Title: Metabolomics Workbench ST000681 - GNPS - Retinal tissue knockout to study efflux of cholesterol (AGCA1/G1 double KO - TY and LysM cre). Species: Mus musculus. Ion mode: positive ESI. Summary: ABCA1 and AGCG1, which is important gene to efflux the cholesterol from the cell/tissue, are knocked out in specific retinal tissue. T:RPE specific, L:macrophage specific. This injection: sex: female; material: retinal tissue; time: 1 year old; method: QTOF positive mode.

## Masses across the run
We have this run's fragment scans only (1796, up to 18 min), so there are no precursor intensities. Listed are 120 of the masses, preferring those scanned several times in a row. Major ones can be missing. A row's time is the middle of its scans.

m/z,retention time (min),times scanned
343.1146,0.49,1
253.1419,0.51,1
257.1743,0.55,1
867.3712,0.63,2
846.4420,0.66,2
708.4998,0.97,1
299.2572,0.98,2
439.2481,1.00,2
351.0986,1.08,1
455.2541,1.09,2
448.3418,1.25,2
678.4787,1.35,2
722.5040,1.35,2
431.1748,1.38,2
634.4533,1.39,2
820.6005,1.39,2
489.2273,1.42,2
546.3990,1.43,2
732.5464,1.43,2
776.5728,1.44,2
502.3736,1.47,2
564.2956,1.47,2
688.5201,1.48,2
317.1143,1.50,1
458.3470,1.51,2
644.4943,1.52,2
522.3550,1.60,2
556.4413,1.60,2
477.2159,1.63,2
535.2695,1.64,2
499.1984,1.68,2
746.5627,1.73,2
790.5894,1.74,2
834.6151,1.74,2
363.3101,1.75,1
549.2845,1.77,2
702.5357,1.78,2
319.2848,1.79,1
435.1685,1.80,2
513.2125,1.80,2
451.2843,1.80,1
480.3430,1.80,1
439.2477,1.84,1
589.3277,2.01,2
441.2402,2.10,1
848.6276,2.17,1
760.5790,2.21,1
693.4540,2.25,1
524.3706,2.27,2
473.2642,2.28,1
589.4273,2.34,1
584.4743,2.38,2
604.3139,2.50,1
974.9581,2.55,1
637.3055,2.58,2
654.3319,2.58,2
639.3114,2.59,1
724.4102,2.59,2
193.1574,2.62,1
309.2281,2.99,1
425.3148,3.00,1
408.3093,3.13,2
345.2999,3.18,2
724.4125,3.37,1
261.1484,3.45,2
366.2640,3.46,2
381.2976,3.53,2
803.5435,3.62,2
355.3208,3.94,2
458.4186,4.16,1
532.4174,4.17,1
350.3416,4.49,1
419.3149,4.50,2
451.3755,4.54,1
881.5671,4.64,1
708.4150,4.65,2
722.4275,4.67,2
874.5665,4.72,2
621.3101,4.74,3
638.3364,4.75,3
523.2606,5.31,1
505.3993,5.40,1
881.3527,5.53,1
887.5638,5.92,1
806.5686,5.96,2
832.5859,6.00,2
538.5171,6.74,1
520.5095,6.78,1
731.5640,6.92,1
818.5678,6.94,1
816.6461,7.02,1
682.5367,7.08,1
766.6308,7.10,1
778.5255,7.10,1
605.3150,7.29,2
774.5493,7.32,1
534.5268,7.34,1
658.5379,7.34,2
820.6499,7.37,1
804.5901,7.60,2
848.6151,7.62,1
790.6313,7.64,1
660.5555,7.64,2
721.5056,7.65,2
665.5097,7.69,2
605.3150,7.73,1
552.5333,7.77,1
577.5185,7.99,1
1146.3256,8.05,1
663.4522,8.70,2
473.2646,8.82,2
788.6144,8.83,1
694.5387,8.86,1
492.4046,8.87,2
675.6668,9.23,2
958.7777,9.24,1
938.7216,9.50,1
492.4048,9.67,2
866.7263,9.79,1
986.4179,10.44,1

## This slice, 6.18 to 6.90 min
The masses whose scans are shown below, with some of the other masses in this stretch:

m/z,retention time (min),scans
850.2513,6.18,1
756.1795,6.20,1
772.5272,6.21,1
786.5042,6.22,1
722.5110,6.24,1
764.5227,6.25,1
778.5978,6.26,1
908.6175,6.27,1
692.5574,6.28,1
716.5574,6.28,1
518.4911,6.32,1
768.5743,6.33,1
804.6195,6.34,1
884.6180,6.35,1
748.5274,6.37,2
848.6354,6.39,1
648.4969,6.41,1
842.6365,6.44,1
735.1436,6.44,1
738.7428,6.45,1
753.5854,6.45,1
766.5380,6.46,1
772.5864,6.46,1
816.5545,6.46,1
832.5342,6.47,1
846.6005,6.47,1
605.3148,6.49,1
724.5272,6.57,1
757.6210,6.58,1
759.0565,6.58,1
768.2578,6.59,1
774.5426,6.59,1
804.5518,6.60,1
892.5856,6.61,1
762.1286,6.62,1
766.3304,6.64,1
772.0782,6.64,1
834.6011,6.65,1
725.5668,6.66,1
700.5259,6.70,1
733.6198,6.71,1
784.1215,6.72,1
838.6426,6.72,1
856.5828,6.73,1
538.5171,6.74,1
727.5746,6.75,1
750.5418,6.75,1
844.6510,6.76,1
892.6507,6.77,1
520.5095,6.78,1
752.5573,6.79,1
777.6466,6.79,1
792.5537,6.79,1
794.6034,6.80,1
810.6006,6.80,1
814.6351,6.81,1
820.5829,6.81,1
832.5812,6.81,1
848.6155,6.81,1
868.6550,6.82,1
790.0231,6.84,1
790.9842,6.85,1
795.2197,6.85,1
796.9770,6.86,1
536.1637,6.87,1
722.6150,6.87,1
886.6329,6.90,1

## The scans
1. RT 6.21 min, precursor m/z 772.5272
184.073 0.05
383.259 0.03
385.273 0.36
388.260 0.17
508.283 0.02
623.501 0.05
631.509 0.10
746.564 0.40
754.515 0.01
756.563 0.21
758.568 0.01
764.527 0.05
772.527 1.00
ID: The ion is C45H75NO7P+. Estimated probability 0.99. Likely class: Glycerophospholipids.
Peak formulas, by exact mass:
  184.073 C5H15NO4P+
  383.259 C25H35O3+
  388.260 C20H39NO4P+
  508.283 C27H43NO6P+
  631.509 C43H67O3+
  772.527 C45H75NO7P+ precursor

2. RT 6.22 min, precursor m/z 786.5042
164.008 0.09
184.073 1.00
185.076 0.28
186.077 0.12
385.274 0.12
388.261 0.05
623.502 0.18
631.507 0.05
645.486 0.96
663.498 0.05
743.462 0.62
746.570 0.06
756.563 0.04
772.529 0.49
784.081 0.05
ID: Best ion formula, uncertain: C43H74NNaO8P+. Estimated probability 0.83. Likely class: Glycerophospholipids.
Peak formulas, by exact mass:
  164.008 C2H8NNaO4P+
  385.274 C25H37O3+
  743.462 C41H69NaO8P+

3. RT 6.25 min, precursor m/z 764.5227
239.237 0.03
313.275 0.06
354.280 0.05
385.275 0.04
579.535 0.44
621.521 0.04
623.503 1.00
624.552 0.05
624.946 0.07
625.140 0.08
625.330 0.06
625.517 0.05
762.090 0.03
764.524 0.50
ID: Level 3: PE 38:6 | C43H74NO8P | [M+H]+.
Peak formulas, by exact mass:
  313.275 C19H37O3+
  354.280 C24H36NO+
  579.535 C37H71O4+
  621.521 C42H69O3+
  623.503 C41H67O4+
  625.517 C41H69O4+
  764.524 C43H75NO8P+ precursor

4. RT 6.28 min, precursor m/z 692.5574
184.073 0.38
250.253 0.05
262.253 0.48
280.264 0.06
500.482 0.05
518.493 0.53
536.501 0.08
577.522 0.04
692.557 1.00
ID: Likely inorganic or metal-containing ion. A better scan would help confirm this. Estimated probability 0.78.

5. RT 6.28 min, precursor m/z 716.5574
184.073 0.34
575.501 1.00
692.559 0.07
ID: Likely formula C40H78NO7P ([M+H]+, ion C40H79NO7P+). Estimated probability 0.81. Likely class: Glycerophospholipids.
Peak formulas, by exact mass:
  184.073 C5H15NO4P+
  575.501 C37H67O4+

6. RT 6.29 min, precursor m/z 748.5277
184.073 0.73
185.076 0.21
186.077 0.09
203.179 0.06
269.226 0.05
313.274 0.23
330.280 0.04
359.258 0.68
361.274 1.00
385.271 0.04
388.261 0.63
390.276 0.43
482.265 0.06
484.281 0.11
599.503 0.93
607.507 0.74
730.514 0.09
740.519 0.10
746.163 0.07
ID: The ion is C43H75NO7P+. Estimated probability 0.98. Likely class: Glycerophospholipids.
Peak formulas, by exact mass:
  184.073 C5H15NO4P+
  203.179 C15H23+
  269.226 C20H29+
  313.274 C19H37O3+
  359.258 C23H35O3+
  361.274 C23H37O3+
  390.276 C20H41NO4P+
  482.265 C25H41NO6P+
  484.281 C25H43NO6P+
  599.503 C39H67O4+
  607.507 C41H67O3+
  730.514 C43H73NO6P+

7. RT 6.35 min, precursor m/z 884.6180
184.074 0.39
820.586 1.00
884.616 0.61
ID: Best ion formula, uncertain: C52H87NO8P+. Estimated probability 0.64.
Peak formulas, by exact mass:
  184.074 C5H15NO4P+
  820.586 C47H83NO8P+
  884.616 C52H87NO8P+ precursor

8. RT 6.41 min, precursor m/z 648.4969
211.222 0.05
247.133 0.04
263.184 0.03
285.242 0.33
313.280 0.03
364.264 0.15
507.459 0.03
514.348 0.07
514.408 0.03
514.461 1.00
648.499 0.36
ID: Best ion formula, uncertain: C35H71NO7P+. Estimated probability 0.51.
Peak formulas, by exact mass:
  247.133 C15H19O3+
  285.242 C17H33O3+
  514.461 C34H60NO2+
  648.499 C35H71NO7P+ precursor

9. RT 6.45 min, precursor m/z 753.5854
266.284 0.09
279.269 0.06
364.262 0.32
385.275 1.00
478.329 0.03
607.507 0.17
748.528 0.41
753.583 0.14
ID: A weak lead: SM 36:1;O2, C41H83N2O6P, [M+Na]+. Estimated probability 0.65.
Peak formulas, by exact mass:
  266.284 C18H36N+
  279.269 C19H35O+
  753.583 C41H83N2NaO6P+ precursor

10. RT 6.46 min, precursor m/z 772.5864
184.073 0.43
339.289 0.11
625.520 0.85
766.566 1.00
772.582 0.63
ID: Best ion formula, uncertain: C43H83NO8P+. Estimated probability 0.88. Likely class: Glycerophospholipids.
Peak formulas, by exact mass:
  184.073 C5H15NO4P+
  339.289 C21H39O3+
  625.520 C41H69O4+
  772.582 C43H83NO8P+ precursor

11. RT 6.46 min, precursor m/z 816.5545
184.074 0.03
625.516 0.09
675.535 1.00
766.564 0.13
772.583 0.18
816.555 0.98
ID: Lipid: PE 42:8 (C47H78NO8P, [M+H]+).
Peak formulas, by exact mass:
  675.535 C45H71O4+
  816.555 C47H79NO8P+ precursor

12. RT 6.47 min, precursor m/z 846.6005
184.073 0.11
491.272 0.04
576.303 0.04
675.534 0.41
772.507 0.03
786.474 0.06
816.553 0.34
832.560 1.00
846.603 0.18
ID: Best ion formula, uncertain: C49H85NO8P+.

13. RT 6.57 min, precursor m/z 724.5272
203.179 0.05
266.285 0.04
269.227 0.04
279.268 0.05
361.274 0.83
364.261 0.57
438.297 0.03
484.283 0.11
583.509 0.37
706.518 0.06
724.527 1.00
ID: A weak lead: PE O-36:5, C41H74NO7P, [M+H]+. Estimated probability 0.59.
Peak formulas, by exact mass:
  203.179 C15H23+
  266.285 C18H36N+
  269.227 C20H29+
  279.268 C19H35O+
  361.274 C23H37O3+
  438.297 C21H45NO6P+
  484.283 C25H43NO6P+
  583.509 C39H67O3+
  706.518 C41H73NO6P+
  724.527 C41H75NO7P+ precursor

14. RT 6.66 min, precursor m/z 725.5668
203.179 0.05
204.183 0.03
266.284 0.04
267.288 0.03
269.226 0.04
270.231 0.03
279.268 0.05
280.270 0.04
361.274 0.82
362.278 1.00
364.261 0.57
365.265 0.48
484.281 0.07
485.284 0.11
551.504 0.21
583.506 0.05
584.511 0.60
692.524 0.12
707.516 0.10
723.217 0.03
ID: Candidate ion formulas, none certain: C41H77N2O8+ 0.31. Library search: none.

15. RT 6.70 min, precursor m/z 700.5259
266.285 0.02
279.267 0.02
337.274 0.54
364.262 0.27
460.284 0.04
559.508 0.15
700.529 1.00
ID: A weak lead: PE O-34:3, C39H74NO7P, [M+H]+. Estimated probability 0.58.
Peak formulas, by exact mass:
  279.267 C19H35O+
  337.274 C21H37O3+
  460.284 C23H43NO6P+
  559.508 C37H67O3+
  700.529 C39H75NO7P+ precursor

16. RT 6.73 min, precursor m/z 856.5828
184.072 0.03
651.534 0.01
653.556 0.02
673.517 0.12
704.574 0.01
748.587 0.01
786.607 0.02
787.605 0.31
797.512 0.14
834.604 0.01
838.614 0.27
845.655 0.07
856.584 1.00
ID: The ion is C48H84NNaO8P+.

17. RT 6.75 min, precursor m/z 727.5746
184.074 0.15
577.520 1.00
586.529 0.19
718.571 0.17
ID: A weak lead: SM 36:3;O2, C41H79N2O6P, [M+H]+. Estimated probability 0.51.
Peak formulas, by exact mass:
  184.074 C5H15NO4P+
  586.529 C35H73NO3P+

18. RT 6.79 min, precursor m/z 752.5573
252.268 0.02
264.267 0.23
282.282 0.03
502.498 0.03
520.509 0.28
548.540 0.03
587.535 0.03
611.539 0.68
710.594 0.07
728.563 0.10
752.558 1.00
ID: Likely the lipid LPE 38:5 (C43H78NO7P, [M+H]+). Estimated probability 0.77.
Peak formulas, by exact mass:
  264.267 C18H34N+
  520.509 C34H66NO2+
  548.540 C36H70NO2+
  611.539 C41H71O3+
  752.558 C43H79NO7P+ precursor

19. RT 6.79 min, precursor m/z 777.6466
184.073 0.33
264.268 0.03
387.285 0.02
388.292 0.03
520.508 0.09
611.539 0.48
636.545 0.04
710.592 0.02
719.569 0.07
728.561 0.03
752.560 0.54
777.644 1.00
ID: Best ion formula, uncertain: C43H90N2O7P+. A better scan would help confirm this. Estimated probability 0.72.
Peak formulas, by exact mass:
  184.073 C5H15NO4P+
  264.268 C18H34N+
  520.508 C34H66NO2+
  611.539 C41H71O3+
  719.569 C39H80N2O7P+
  777.644 C43H90N2O7P+ precursor

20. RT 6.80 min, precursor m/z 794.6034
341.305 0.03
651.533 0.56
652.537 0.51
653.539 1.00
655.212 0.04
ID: Best ion formula, uncertain: C46H85NO7P+. A better scan would help confirm this. Estimated probability 0.65.

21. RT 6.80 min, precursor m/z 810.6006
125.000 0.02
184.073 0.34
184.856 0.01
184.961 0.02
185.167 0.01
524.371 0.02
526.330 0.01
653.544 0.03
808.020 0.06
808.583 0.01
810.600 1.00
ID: Level 3: PC 38:4 | C46H84NO8P | [M+H]+.
Peak formulas, by exact mass:
  125.000 C2H6O4P+
  184.073 C5H15NO4P+
  524.371 C26H55NO7P+
  810.600 C46H85NO8P+ precursor

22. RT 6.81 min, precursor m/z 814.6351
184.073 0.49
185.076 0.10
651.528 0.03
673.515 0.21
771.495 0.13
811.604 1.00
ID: Best ion formula, uncertain: C46H89NO8P+.

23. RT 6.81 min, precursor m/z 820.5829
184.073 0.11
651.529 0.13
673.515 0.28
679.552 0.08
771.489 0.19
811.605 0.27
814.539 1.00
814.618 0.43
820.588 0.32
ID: Best ion formula, uncertain: C47H83NO8P+. A better scan would help confirm this. Much of the strong signal is not assigned to this ion.

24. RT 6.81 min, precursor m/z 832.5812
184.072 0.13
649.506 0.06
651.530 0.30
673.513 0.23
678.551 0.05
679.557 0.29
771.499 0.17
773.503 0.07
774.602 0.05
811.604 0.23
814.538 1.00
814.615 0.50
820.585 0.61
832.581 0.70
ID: Comes out with scan 21, and the two masses fit one molecule, C46H84NO8P, as [M+H]+ there and [M+Na]+ here. So this ion is probably C46H84NNaO8P+.

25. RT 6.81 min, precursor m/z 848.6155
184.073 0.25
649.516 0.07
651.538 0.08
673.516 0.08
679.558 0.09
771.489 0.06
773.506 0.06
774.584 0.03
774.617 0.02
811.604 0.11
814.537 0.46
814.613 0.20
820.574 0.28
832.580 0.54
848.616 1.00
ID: Best ion formula, uncertain: C49H87NO8P+.

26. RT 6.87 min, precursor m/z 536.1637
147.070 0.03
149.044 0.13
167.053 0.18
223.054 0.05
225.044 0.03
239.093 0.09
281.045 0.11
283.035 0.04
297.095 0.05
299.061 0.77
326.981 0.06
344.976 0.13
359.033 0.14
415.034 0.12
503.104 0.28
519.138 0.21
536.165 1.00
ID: Likely siloxane background ion. Estimated probability 0.95.

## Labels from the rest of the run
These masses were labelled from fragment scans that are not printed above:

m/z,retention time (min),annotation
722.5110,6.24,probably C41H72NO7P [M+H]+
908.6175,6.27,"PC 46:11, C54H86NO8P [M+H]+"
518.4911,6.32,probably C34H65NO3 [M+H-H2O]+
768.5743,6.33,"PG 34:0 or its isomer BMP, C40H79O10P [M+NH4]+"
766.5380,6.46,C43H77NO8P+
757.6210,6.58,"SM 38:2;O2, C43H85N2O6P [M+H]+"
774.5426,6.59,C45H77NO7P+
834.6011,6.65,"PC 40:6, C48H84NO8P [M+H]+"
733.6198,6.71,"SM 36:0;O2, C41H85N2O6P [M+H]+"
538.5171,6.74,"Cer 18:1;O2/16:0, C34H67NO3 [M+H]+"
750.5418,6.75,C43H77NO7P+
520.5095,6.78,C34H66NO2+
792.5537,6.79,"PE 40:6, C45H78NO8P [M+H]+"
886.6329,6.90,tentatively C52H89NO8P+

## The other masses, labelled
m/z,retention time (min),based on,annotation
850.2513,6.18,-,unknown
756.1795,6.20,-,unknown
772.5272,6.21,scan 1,C45H75NO7P+
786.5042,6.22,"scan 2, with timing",probably [M+Na]+ of the molecule that gives 764.5227 (PE 38:6)
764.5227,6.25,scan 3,"PE 38:6, C43H74NO8P [M+H]+"
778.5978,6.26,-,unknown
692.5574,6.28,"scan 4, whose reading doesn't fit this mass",unknown
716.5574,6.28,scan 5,probably C40H78NO7P [M+H]+
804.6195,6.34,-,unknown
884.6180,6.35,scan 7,tentatively C52H87NO8P+
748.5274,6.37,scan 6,C43H75NO7P+
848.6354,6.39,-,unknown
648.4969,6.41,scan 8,tentatively C35H71NO7P+
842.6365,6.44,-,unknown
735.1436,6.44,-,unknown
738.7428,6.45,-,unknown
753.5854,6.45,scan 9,"tentatively SM 36:1;O2, C41H83N2O6P [M+Na]+"
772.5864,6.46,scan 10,tentatively C43H83NO8P+
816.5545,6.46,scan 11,"PE 42:8, C47H78NO8P [M+H]+"
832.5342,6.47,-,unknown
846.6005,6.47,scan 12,tentatively C49H85NO8P+
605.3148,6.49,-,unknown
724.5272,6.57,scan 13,"tentatively PE O-36:5, C41H74NO7P [M+H]+"
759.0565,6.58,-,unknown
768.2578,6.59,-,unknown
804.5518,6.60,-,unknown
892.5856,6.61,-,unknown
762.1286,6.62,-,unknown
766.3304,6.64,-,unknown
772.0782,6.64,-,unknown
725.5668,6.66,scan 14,unknown
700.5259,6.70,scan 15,"tentatively PE O-34:3, C39H74NO7P [M+H]+"
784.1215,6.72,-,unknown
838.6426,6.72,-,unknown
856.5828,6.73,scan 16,probably C48H84NNaO8P+
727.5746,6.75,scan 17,"tentatively SM 36:3;O2, C41H79N2O6P [M+H]+"
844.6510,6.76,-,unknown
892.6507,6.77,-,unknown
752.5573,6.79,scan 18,"likely LPE 38:5, C43H78NO7P [M+H]+"
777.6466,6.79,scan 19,tentatively C43H90N2O7P+
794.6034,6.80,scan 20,tentatively C46H85NO7P+
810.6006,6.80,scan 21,"PC 38:4, C46H84NO8P [M+H]+"
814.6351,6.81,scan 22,tentatively C46H89NO8P+
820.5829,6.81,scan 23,tentatively C47H83NO8P+ (the spectrum may be mixed)
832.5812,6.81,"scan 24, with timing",probably [M+Na]+ of the molecule that gives 810.6006 (PC 38:4)
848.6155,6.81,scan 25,tentatively C49H87NO8P+
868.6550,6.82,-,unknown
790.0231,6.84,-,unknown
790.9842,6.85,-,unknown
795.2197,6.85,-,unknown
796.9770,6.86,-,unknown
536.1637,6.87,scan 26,probably a siloxane background ion
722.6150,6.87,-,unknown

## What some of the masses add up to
- At 6.25 min, 2 masses probably come from one molecule, PE 38:6 (C43H74NO8P): 764.5227 [M+H]+ and 786.5042 [M+Na]+.
- At 6.80 min, 2 masses probably come from one molecule, PC 38:4 (C46H84NO8P): 810.6006 [M+H]+ and 832.5812 [M+Na]+.